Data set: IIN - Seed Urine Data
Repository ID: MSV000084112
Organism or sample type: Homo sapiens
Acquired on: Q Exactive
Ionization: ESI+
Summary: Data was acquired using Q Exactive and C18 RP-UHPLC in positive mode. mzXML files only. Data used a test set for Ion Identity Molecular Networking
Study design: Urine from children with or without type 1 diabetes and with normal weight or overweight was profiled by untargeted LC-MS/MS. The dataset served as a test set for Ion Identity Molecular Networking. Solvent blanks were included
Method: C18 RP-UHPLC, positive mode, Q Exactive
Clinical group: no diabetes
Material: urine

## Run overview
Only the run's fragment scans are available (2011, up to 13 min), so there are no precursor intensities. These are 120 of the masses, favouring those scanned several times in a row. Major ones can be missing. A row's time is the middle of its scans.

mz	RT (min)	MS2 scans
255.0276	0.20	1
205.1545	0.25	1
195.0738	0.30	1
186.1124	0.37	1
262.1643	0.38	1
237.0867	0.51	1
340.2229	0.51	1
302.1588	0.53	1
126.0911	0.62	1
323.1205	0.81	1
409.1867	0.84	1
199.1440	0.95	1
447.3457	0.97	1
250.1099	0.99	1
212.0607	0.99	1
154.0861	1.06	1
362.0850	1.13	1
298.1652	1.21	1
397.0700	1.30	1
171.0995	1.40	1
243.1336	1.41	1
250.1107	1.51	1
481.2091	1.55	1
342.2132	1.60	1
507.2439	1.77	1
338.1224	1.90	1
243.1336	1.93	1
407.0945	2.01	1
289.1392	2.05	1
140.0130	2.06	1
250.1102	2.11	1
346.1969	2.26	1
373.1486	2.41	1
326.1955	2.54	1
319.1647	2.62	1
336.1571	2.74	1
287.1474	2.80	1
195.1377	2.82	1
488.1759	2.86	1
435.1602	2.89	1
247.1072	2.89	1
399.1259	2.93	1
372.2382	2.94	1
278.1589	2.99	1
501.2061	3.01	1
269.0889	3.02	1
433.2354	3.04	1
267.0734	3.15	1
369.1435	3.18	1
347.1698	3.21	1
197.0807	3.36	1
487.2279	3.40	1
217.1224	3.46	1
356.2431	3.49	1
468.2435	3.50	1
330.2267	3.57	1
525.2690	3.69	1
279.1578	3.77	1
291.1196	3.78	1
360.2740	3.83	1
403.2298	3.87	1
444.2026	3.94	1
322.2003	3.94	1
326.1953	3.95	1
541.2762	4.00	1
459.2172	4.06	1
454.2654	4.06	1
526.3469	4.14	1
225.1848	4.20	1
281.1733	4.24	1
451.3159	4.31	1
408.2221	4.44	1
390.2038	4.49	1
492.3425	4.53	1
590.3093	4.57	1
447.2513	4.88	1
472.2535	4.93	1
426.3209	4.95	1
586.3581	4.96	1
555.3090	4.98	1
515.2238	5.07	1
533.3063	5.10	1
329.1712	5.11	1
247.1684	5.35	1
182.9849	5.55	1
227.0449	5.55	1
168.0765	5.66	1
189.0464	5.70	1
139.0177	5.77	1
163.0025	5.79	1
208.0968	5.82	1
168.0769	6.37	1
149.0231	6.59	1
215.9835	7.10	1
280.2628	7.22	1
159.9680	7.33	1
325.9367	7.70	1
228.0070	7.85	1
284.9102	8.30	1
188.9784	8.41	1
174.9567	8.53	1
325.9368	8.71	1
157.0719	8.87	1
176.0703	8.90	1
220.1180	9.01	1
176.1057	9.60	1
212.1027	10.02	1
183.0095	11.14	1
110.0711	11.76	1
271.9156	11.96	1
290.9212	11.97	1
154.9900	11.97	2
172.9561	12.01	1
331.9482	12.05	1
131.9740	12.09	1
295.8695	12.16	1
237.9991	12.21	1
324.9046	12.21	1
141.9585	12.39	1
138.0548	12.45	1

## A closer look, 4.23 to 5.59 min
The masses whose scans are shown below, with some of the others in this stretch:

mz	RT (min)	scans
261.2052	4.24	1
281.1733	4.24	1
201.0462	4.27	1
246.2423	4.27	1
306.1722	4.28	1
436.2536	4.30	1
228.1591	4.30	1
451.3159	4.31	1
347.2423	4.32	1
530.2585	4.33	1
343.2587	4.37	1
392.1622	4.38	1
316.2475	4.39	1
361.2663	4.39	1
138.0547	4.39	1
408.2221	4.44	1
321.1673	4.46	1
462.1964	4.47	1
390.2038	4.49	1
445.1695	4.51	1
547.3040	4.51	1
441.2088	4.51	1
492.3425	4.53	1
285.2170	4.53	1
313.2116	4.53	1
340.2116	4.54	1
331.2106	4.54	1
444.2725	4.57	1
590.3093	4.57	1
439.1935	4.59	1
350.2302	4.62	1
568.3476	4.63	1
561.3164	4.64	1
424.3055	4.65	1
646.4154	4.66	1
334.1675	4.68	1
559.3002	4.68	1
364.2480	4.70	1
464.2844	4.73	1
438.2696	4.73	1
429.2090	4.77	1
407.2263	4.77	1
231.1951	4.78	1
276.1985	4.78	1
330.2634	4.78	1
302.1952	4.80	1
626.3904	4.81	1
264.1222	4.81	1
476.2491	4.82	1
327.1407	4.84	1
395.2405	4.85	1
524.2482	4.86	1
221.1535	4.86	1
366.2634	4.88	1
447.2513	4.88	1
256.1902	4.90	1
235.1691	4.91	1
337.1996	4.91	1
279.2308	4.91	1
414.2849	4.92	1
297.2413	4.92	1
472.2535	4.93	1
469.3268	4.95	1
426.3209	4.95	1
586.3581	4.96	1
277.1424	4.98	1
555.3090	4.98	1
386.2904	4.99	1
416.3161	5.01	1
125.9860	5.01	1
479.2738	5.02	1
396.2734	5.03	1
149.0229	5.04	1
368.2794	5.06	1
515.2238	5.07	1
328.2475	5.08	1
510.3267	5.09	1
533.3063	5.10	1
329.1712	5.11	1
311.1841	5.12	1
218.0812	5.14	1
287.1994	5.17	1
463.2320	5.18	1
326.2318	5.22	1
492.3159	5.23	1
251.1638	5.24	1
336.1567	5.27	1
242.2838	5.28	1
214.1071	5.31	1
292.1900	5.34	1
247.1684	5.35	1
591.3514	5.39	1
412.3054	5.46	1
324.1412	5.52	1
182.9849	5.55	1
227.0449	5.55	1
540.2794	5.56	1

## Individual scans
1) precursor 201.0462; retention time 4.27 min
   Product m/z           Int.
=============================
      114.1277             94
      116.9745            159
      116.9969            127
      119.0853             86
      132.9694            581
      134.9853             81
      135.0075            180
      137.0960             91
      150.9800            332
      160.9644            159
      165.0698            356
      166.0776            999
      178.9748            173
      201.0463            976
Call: Ion formula probably C13H10Cl+. The call may need more than this one scan.

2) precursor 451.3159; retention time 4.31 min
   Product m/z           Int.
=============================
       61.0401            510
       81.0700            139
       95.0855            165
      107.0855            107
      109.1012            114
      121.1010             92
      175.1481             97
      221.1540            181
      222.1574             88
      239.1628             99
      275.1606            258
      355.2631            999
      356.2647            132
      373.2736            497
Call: Ion formula probably C25H43N2O5+. This ion alone may not settle the call.
Assigned peaks: 81.0700 C6H9+; 95.0855 C7H11+; 107.0855 C8H11+; 109.1012 C8H13+; 121.1010 C9H13+; 175.1481 C13H19+; 221.1540 C14H21O2+; 275.1606 C12H23N2O5+; 355.2631 C24H35O2+; 373.2736 C24H37O3+ (CH6N2O2 lost)

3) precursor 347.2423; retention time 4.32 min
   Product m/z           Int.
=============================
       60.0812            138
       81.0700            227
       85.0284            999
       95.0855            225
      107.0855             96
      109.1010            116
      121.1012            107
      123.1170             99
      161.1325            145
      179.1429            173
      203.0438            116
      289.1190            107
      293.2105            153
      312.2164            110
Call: Ion C18H35O6+, likely [M+H]+ of C18H34O6; structure open.
Assigned peaks: 81.0700 C6H9+; 85.0284 C4H5O2+; 95.0855 C7H11+; 107.0855 C8H11+; 109.1010 C8H13+; 121.1012 C9H13+; 123.1170 C9H15+; 161.1325 C12H17+; 179.1429 C12H19O+; 293.2105 C18H29O3+ (3 H2O lost)

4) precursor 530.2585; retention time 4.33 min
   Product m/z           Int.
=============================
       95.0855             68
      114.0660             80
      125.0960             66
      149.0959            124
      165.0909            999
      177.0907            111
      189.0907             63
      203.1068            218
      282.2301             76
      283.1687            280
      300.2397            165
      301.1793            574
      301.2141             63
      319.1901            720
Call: Ion C25H40NO11+, likely [M+NH4]+ of C25H36O11; structure open.
Assigned peaks: 95.0855 C7H11+; 125.0960 C8H13O+; 149.0959 C10H13O+; 165.0909 C10H13O2+; 177.0907 C11H13O2+; 189.0907 C12H13O2+; 203.1068 C13H15O2+; 283.1687 C19H23O2+; 301.1793 C19H25O3+; 319.1901 C19H27O4+

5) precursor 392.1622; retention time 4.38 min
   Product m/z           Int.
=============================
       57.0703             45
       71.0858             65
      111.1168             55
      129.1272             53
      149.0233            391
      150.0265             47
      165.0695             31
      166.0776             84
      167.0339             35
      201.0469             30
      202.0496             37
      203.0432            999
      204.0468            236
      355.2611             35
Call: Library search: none. No confident formula. By mass alone: 129.1272 C8H17O+, 111.1168 C8H15+, 71.0858 C5H11+.

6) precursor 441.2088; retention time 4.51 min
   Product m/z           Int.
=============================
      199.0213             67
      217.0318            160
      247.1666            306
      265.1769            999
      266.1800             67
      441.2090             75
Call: Ion C20H34NaO9+, likely [M+Na]+ of C20H34O9; structure open.
Assigned peaks: 199.0213 C6H8NaO6+; 217.0318 C6H10NaO7+; 247.1666 C14H24NaO2+; 265.1769 C14H26NaO3+; 441.2090 C20H34NaO9+ precursor

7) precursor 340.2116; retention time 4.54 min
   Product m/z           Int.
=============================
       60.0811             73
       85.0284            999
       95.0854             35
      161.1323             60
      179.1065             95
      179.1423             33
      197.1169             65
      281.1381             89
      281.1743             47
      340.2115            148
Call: [M+H]+ of CAR 11:3;O, C18H29NO5 (rule-based lipid annotation). The places of the oxygens and of any double bond are not determined.
Assigned peaks: 60.0811 C3H10N+; 85.0284 C4H5O2+; 161.1323 C12H17+; 179.1065 C11H15O2+; 197.1169 C11H17O3+; 281.1381 C15H21O5+ (C3H9N lost); 281.1743 C16H25O4+ (C2H5NO lost); 340.2115 C18H30NO5+ precursor

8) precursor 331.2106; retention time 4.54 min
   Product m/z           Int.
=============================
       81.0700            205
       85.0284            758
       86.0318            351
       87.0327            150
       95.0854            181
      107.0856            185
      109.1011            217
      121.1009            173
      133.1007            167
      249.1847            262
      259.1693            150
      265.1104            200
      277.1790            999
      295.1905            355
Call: Ion C17H31O6+, likely [M+H]+ of C17H30O6; structure open.
Assigned peaks: 81.0700 C6H9+; 85.0284 C4H5O2+; 95.0854 C7H11+; 107.0856 C8H11+; 109.1011 C8H13+; 121.1009 C9H13+; 133.1007 C10H13+; 249.1847 C16H25O2+; 259.1693 C17H23O2+; 277.1790 C17H25O3+ (3 H2O lost); 295.1905 C17H27O4+ (2 H2O lost)

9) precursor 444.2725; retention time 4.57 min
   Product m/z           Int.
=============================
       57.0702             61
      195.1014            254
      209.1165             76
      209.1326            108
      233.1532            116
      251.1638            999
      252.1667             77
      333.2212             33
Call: Composition C26H38NO5+; not identified further. Class: Steroids and steroid derivatives.
Assigned peaks: 57.0702 C4H9+; 195.1014 C11H15O3+; 209.1165 C12H17O3+; 209.1326 C16H17+; 233.1532 C15H21O2+; 251.1638 C15H23O3+

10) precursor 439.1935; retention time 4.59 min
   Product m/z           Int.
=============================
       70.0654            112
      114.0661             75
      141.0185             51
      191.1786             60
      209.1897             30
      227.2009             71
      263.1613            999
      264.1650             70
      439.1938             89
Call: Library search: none. Formula candidates: C18H27N6O7+ 0.11. Precursor loses C6H8O6 to 263.1613. By mass alone: 141.0185 C6H5O4+, 114.0661 C4H8N3O+, 70.0654 C4H8N+.

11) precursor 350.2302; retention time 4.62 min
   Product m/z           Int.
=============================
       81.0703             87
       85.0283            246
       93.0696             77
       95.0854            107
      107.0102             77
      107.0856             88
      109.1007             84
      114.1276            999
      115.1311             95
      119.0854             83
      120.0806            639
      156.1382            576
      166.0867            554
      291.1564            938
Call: Ion formula probably C20H32NO4+. A better scan would help confirm this.
Assigned peaks: 81.0703 C6H9+; 85.0283 C4H5O2+; 93.0696 C7H9+; 95.0854 C7H11+; 107.0856 C8H11+; 109.1007 C8H13+; 114.1276 C7H16N+; 119.0854 C9H11+; 120.0806 C8H10N+; 156.1382 C9H18NO+; 166.0867 C9H12NO2+

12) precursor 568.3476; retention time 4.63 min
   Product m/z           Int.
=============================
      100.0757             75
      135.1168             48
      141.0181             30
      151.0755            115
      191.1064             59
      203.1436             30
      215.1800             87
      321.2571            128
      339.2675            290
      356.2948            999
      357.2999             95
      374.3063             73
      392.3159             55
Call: Ion C30H50NO9+, likely [M+H]+ of C30H49NO9; structure open.
Structure candidates for C30H49NO9 [M+H]+, most likely first: CC(CCC(N)=O)C1CCC2C3CCC4CC(OC5OC(C(=O)O)C(O)C(O)C5O)CCC4(C)C3CC(O)C12C (in silico) 0.20; something else 0.80
Assigned peaks: 100.0757 C5H10NO+; 135.1168 C10H15+; 151.0755 C9H11O2+; 191.1064 C12H15O2+; 215.1800 C16H23+; 339.2675 C24H35O+; 356.2948 C24H38NO+; 374.3063 C24H40NO2+; 392.3159 C24H42NO3+

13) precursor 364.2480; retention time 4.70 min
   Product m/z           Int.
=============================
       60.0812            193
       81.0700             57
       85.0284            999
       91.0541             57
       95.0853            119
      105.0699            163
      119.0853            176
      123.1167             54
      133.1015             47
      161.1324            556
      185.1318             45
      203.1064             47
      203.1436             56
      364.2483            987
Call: Composition C21H34NO4+; not identified further.
Assigned peaks: 60.0812 C3H10N+; 81.0700 C6H9+; 85.0284 C4H5O2+; 91.0541 C7H7+; 95.0853 C7H11+; 105.0699 C8H9+; 119.0853 C9H11+; 123.1167 C9H15+; 133.1015 C10H13+; 161.1324 C12H17+; 185.1318 C14H17+; 203.1064 C13H15O2+; 203.1436 C14H19O+; 364.2483 C21H34NO4+ precursor

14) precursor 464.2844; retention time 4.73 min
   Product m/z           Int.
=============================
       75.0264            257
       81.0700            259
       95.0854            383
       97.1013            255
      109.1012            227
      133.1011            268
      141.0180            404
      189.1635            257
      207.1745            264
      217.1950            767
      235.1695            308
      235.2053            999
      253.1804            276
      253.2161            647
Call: Ion C22H42NO9+, likely [M+NH4]+ of C22H38O9; structure open.
Assigned peaks: 81.0700 C6H9+; 95.0854 C7H11+; 97.1013 C7H13+; 109.1012 C8H13+; 133.1011 C10H13+; 141.0180 C6H5O4+; 189.1635 C14H21+; 207.1745 C14H23O+; 217.1950 C16H25+; 235.1695 C15H23O2+; 235.2053 C16H27O+; 253.1804 C15H25O3+; 253.2161 C16H29O2+

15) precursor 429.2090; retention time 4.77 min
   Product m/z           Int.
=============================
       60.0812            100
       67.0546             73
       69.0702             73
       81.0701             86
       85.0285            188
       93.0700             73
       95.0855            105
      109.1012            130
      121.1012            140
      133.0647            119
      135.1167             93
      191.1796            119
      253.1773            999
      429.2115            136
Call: Ion C19H34NaO9+, likely [M+Na]+ of C19H34O9; structure open. This ion alone may not settle the call.
Assigned peaks: 67.0546 C5H7+; 69.0702 C5H9+; 81.0701 C6H9+; 85.0285 C4H5O2+; 93.0700 C7H9+; 95.0855 C7H11+; 109.1012 C8H13+; 121.1012 C9H13+; 133.0647 C9H9O+; 135.1167 C10H15+; 191.1796 C14H23+; 253.1773 C13H26NaO3+; 429.2115 C19H34NaO9+ precursor

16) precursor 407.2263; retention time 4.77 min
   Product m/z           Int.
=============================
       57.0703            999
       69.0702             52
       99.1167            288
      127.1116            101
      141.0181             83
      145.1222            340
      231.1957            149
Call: Elutes with scan 15, and the two masses fit one molecule, C19H34O9, as [M+Na]+ there and [M+H]+ here. So this ion is probably C19H35O9+.
Structure candidates for C19H34O9 [M+H]+, most likely first: CCCCC(CC)C(=O)OCC(C)(C)COC1OC(C(=O)O)C(O)C(O)C1O (in silico) 0.11; something else 0.89
Assigned peaks: 57.0703 C4H9+; 69.0702 C5H9+; 99.1167 C7H15+; 127.1116 C8H15O+; 141.0181 C6H5O4+; 145.1222 C8H17O2+; 231.1957 C13H27O3+

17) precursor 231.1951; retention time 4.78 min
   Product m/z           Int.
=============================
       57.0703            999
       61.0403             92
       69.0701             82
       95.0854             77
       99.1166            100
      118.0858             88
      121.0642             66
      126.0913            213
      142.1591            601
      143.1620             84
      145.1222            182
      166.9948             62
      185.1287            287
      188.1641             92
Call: Ion C13H27O3+, likely [M+H]+ of C13H26O3; structure open.
Assigned peaks: 57.0703 C4H9+; 69.0701 C5H9+; 95.0854 C7H11+; 99.1166 C7H15+; 145.1222 C8H17O2+ (C5H10O lost)

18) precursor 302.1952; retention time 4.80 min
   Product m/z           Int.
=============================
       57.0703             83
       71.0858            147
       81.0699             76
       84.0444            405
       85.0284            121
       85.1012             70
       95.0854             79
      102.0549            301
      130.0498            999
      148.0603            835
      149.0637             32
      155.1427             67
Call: C15H27NO5, seen as [M+H]+. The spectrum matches Glu-C10:0, CCCCCCCCCC(=O)NC(CCC(=O)O)C(=O)O (MSI level 2).
Assigned peaks: 57.0703 C4H9+ from *CCCC; 71.0858 C5H11+ from *CCCCC; 81.0699 C6H9+; 84.0444 C4H6NO+; 85.1012 C6H13+ from *CCCCCC; 95.0854 C7H11+; 102.0549 C4H8NO2+; 130.0498 C5H8NO3+; 148.0603 C5H10NO4+ from *NC(CCC(=O)O)C(=O)O; 155.1427 C10H19O+ from *C(=O)CCCCCCCCC

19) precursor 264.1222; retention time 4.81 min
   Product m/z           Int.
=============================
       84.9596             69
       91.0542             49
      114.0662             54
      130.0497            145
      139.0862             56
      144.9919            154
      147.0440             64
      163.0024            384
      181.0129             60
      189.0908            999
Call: Ion formula probably C14H18NO4+.
Assigned peaks: 91.0542 C7H7+; 130.0497 C5H8NO3+; 147.0440 C9H7O2+; 189.0908 C12H13O2+ (C2H5NO2 lost)

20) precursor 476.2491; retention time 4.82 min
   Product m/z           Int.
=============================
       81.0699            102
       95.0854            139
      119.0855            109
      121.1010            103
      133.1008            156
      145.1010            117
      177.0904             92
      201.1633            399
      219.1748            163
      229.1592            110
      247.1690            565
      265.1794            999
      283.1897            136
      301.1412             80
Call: Ion C22H38NO10+, likely [M+NH4]+ of C22H34O10; structure open.
Assigned peaks: 81.0699 C6H9+; 95.0854 C7H11+; 119.0855 C9H11+; 121.1010 C9H13+; 133.1008 C10H13+; 145.1010 C11H13+; 177.0904 C11H13O2+; 201.1633 C15H21+; 219.1748 C15H23O+; 229.1592 C16H21O+; 247.1690 C16H23O2+; 265.1794 C16H25O3+; 283.1897 C16H27O4+

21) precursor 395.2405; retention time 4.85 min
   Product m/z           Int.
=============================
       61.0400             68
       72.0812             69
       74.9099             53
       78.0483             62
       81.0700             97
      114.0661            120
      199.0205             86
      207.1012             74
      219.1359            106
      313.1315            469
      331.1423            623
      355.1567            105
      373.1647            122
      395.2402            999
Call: Ion formula probably C22H35O6+. A better scan would help confirm this.

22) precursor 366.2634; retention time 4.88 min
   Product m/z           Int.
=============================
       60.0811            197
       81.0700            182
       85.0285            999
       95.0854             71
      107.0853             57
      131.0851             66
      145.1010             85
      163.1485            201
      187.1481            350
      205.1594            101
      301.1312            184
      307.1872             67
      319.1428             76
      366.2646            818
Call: Composition C21H36NO4+; not identified further.
Assigned peaks: 60.0811 C3H10N+; 81.0700 C6H9+; 85.0285 C4H5O2+; 95.0854 C7H11+; 107.0853 C8H11+; 131.0851 C10H11+; 145.1010 C11H13+; 163.1485 C12H19+; 187.1481 C14H19+; 205.1594 C14H21O+; 366.2646 C21H36NO4+ precursor

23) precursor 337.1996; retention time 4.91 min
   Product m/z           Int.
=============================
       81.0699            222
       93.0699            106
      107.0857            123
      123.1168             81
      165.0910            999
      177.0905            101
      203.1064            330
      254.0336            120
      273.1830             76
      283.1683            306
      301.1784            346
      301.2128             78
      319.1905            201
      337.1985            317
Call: Composition C19H29O5+; not identified further.
Assigned peaks: 81.0699 C6H9+; 93.0699 C7H9+; 107.0857 C8H11+; 123.1168 C9H15+; 165.0910 C10H13O2+; 177.0905 C11H13O2+; 203.1064 C13H15O2+; 283.1683 C19H23O2+ (3 H2O lost); 301.1784 C19H25O3+ (2 H2O lost); 319.1905 C19H27O4+ (H2O lost); 337.1985 C19H29O5+ precursor

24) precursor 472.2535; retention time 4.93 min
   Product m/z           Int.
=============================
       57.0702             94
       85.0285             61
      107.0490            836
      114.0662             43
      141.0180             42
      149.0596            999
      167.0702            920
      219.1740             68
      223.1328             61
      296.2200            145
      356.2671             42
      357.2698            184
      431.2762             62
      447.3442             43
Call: Ion C23H38NO9+, likely [M+NH4]+ of C23H34O9; structure open.
Structure candidates for C23H34O9 [M+NH4]+, most likely first: CC(C)(C)c1cc(CCC(=O)OC2OC(C(=O)O)C(O)C(O)C2O)cc(C(C)(C)C)c1O (in silico) 0.19; something else 0.81
Assigned peaks: 57.0702 C4H9+; 85.0285 C4H5O2+; 107.0490 C7H7O+; 141.0180 C6H5O4+; 149.0596 C9H9O2+; 167.0702 C9H11O3+; 219.1740 C15H23O+; 223.1328 C13H19O3+

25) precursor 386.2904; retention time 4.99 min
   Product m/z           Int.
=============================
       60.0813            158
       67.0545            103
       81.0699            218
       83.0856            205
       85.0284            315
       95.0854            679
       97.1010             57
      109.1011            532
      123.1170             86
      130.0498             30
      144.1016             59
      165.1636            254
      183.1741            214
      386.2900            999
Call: Lipid: CAR 14:1;O (C21H39NO5, [M+H]+).
Assigned peaks: 60.0813 C3H10N+; 67.0545 C5H7+; 81.0699 C6H9+; 83.0856 C6H11+; 85.0284 C4H5O2+; 95.0854 C7H11+; 97.1010 C7H13+; 109.1011 C8H13+; 123.1170 C9H15+; 130.0498 C5H8NO3+; 144.1016 C7H14NO2+; 165.1636 C12H21+; 183.1741 C12H23O+; 386.2900 C21H40NO5+ precursor

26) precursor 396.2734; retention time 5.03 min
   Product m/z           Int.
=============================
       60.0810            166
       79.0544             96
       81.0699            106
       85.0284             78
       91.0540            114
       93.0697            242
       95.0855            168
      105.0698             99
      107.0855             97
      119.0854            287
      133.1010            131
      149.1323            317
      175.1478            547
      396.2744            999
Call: Composition C22H38NO5+; not identified further.
Assigned peaks: 60.0810 C3H10N+; 79.0544 C6H7+; 81.0699 C6H9+; 85.0284 C4H5O2+; 91.0540 C7H7+; 93.0697 C7H9+; 95.0855 C7H11+; 105.0698 C8H9+; 107.0855 C8H11+; 119.0854 C9H11+; 133.1010 C10H13+; 149.1323 C11H17+; 175.1478 C13H19+; 396.2744 C22H38NO5+ precursor

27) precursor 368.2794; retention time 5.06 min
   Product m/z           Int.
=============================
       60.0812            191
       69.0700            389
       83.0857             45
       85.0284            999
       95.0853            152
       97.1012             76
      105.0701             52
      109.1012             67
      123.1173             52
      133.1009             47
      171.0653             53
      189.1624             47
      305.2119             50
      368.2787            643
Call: Elutes with scan 25, and together they fit one molecule, C21H39NO5, as [M+H]+ there and [M+H-H2O]+ here. So this ion is probably C21H38NO4+.
Assigned peaks: 60.0812 C3H10N+; 69.0700 C5H9+; 83.0857 C6H11+; 85.0284 C4H5O2+; 95.0853 C7H11+; 97.1012 C7H13+; 105.0701 C8H9+; 109.1012 C8H13+; 123.1173 C9H15+; 133.1009 C10H13+; 171.0653 C8H11O4+; 305.2119 C19H29O3+; 368.2787 C21H38NO4+ precursor

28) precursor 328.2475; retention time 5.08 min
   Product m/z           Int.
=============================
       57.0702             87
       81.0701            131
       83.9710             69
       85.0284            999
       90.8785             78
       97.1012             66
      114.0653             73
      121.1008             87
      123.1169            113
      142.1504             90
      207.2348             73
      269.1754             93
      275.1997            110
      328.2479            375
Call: Composition C18H34NO4+; not identified further.
Assigned peaks: 57.0702 C4H9+; 81.0701 C6H9+; 85.0284 C4H5O2+; 97.1012 C7H13+; 121.1008 C9H13+; 123.1169 C9H15+; 269.1754 C15H25O4+ (C3H9N lost); 275.1997 C18H27O2+ (2 H2O + NH3 lost); 328.2479 C18H34NO4+ precursor

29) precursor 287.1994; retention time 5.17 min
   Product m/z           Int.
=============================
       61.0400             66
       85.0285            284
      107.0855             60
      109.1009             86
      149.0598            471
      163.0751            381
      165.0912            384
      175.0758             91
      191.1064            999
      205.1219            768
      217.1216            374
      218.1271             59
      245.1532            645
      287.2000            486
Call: Composition C19H27O2+; not identified further.
Assigned peaks: 85.0285 C4H5O2+; 107.0855 C8H11+; 109.1009 C8H13+; 149.0598 C9H9O2+; 163.0751 C10H11O2+; 165.0912 C10H13O2+; 175.0758 C11H11O2+; 191.1064 C12H15O2+ (C7H12 lost); 205.1219 C13H17O2+ (C6H10 lost); 217.1216 C14H17O2+ (C5H10 lost); 245.1532 C16H21O2+ (C3H6 lost); 287.2000 C19H27O2+ precursor

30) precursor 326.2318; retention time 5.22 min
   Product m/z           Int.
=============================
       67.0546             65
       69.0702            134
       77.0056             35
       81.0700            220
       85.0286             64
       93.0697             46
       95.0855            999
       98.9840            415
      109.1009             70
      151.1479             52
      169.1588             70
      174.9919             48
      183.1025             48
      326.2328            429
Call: Composition C18H32NO4+; not identified further. This ion alone may not settle the call.
Assigned peaks: 67.0546 C5H7+; 69.0702 C5H9+; 81.0700 C6H9+; 85.0286 C4H5O2+; 93.0697 C7H9+; 95.0855 C7H11+; 109.1009 C8H13+; 151.1479 C11H19+; 169.1588 C11H21O+; 326.2328 C18H32NO4+ precursor

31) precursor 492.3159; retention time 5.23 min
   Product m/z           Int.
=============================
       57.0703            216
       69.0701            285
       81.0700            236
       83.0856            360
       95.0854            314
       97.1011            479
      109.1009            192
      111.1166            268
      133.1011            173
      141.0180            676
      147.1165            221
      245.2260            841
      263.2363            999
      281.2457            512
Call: Ion C24H46NO9+, likely [M+NH4]+ of C24H42O9; structure open.
Structure candidates for C24H42O9 [M+NH4]+, most likely first: CCCCCCC(CC=CCCCCCCCC(=O)O)OC1OC(C(=O)O)C(O)C(O)C1O (in silico) 0.08; CCCCCCCCC=CC(CCCCCCC(=O)O)OC1OC(C(=O)O)C(O)C(O)C1O (in silico) 0.03; something else 0.89
Assigned peaks: 57.0703 C4H9+; 69.0701 C5H9+; 81.0700 C6H9+; 83.0856 C6H11+; 95.0854 C7H11+; 97.1011 C7H13+; 109.1009 C8H13+; 111.1166 C8H15+; 133.1011 C10H13+; 141.0180 C6H5O4+; 147.1165 C11H15+; 245.2260 C18H29+; 263.2363 C18H31O+

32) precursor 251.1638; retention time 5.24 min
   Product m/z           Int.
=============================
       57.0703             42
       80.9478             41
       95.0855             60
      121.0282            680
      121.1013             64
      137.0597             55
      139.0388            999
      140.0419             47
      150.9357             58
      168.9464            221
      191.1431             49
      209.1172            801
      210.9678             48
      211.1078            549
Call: Ion C15H23O3+, likely [M+H]+ of C15H22O3; structure open.
Structure candidates for C15H22O3 [M+H]+, most likely first: 2-Ethylhexyl salicylate, CCCCC(CC)COC(=O)c1ccccc1O 0.17; Octylparaben, CCCCCCCCOC(=O)c1ccc(O)cc1 0.04; propan-2-yl 4-pentoxybenzoate, CCCCCOc1ccc(C(=O)OC(C)C)cc1 0.03; something else 0.76
Assigned peaks: 57.0703 C4H9+; 95.0855 C7H11+; 121.0282 C7H5O2+; 121.1013 C9H13+; 137.0597 C8H9O2+; 139.0388 C7H7O3+; 191.1431 C13H19O+ (C2H4O2 lost); 209.1172 C12H17O3+ (C3H6 lost)

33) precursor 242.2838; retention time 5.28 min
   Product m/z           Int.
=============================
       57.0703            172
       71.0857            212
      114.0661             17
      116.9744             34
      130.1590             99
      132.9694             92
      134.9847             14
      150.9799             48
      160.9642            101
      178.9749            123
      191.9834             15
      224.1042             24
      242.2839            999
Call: Composition C16H36N+; not identified further.
Assigned peaks: 57.0703 C4H9+; 71.0857 C5H11+; 130.1590 C8H20N+; 242.2839 C16H36N+ precursor

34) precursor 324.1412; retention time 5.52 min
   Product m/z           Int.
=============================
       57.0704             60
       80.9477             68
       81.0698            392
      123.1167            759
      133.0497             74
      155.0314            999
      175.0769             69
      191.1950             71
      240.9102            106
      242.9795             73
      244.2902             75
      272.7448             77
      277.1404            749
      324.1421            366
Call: Ion C14H23NNaO6+, likely [M+Na]+ of C14H23NO6; structure open.
Assigned peaks: 57.0704 C4H9+; 81.0698 C6H9+; 123.1167 C9H15+; 133.0497 C5H9O4+; 155.0314 C5H8NaO4+; 324.1421 C14H23NNaO6+ precursor

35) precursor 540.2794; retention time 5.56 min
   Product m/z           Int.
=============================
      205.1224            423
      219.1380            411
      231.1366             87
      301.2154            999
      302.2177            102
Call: Ion C27H42NO10+, likely [M+NH4]+ of C27H38O10; structure open. Class: Prenol lipids.
Assigned peaks: 205.1224 C13H17O2+; 219.1380 C14H19O2+; 301.2154 C20H29O2+

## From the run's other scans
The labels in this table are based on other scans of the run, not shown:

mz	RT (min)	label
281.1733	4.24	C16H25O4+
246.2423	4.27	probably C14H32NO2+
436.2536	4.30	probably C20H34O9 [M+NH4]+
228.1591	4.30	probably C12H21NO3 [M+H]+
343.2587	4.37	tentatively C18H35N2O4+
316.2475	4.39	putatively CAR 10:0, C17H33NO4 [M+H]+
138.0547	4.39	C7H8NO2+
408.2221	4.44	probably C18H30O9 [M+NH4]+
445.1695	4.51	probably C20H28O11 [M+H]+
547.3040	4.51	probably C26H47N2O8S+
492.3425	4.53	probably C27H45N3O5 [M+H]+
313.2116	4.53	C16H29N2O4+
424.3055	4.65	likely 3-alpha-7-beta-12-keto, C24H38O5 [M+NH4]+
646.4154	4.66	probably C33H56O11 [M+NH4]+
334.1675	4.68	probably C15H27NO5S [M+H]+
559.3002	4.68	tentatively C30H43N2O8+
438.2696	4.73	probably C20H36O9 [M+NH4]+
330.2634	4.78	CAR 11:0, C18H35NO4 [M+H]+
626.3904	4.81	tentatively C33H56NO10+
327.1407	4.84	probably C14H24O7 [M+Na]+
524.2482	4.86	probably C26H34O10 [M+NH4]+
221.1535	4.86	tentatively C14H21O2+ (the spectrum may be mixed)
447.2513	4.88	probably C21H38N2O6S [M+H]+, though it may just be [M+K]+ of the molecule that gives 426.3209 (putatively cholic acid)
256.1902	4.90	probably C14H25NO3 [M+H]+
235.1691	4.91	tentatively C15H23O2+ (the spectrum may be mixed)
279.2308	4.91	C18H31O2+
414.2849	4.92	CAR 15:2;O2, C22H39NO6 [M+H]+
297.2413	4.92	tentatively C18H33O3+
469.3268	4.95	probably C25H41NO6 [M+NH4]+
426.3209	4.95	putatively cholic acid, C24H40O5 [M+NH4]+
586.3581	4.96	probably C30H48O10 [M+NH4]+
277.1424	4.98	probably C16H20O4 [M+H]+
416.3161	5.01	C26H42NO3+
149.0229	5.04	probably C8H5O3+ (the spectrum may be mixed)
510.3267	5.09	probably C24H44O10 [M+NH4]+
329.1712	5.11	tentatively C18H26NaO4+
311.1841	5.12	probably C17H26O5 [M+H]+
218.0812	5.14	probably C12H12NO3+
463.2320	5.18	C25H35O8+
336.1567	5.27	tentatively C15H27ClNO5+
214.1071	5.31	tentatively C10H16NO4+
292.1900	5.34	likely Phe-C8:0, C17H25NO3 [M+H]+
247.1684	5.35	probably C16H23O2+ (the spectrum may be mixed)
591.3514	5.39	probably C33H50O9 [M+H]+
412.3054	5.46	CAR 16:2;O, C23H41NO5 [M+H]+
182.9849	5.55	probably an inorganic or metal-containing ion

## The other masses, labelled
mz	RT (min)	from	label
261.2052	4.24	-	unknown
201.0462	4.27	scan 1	tentatively C13H10Cl+
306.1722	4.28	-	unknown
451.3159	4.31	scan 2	tentatively C25H43N2O5+
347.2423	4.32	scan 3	probably C18H34O6 [M+H]+
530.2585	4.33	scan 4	probably C25H36O11 [M+NH4]+
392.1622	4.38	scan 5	unknown
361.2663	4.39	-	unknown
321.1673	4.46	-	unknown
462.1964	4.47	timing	probably [M+NH4]+ of the molecule that gives 445.1695 (C20H28O11)
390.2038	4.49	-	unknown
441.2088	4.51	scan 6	probably C20H34O9 [M+Na]+
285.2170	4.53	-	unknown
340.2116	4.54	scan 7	CAR 11:3;O, C18H29NO5 [M+H]+
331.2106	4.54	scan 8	probably C17H30O6 [M+H]+
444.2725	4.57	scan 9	C26H38NO5+
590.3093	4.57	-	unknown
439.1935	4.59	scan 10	unknown
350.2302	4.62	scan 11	tentatively C20H32NO4+
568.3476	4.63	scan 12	probably C30H49NO9 [M+H]+
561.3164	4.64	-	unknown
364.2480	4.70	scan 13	C21H34NO4+
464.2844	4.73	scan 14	probably C22H38O9 [M+NH4]+
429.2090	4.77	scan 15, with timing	probably [M+Na]+ of the molecule that gives 407.2263 (C19H34O9)
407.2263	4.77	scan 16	probably C19H34O9 [M+H]+
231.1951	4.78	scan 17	probably C13H26O3 [M+H]+
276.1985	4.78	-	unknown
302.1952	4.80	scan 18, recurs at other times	putatively Glu-C10:0, C15H27NO5 [M+H]+ (perhaps background, or a peak's tail)
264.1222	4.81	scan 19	tentatively C14H18NO4+
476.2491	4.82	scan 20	probably C22H34O10 [M+NH4]+
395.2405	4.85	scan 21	tentatively C22H35O6+
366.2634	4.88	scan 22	C21H36NO4+
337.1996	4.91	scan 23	C19H29O5+
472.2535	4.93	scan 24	probably C23H34O9 [M+NH4]+
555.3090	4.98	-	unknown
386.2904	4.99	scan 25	CAR 14:1;O, C21H39NO5 [M+H]+
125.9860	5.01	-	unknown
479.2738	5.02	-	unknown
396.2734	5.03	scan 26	C22H38NO5+
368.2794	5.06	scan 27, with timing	probably [M+H-H2O]+ of the molecule that gives 386.2904 (CAR 14:1;O)
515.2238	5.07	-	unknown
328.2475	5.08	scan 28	C18H34NO4+
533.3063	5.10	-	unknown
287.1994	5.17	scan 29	C19H27O2+
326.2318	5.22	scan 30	probably C18H32NO4+
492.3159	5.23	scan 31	probably C24H42O9 [M+NH4]+
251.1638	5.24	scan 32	probably C15H22O3 [M+H]+
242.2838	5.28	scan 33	C16H36N+
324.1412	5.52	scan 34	probably C14H23NO6 [M+Na]+
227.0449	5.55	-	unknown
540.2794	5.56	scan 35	probably C27H38O10 [M+NH4]+

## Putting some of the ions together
- At 4.51 min, 2 masses probably come from one molecule, C20H28O11: 445.1695 [M+H]+ and 462.1964 [M+NH4]+.
- At 4.77 min, 2 masses probably come from one molecule, C19H34O9: 407.2263 [M+H]+ and 429.2090 [M+Na]+.
- At 4.99 min, 2 masses probably come from one molecule, CAR 14:1;O (C21H39NO5): 386.2904 [M+H]+ and 368.2794 [M+H-H2O]+.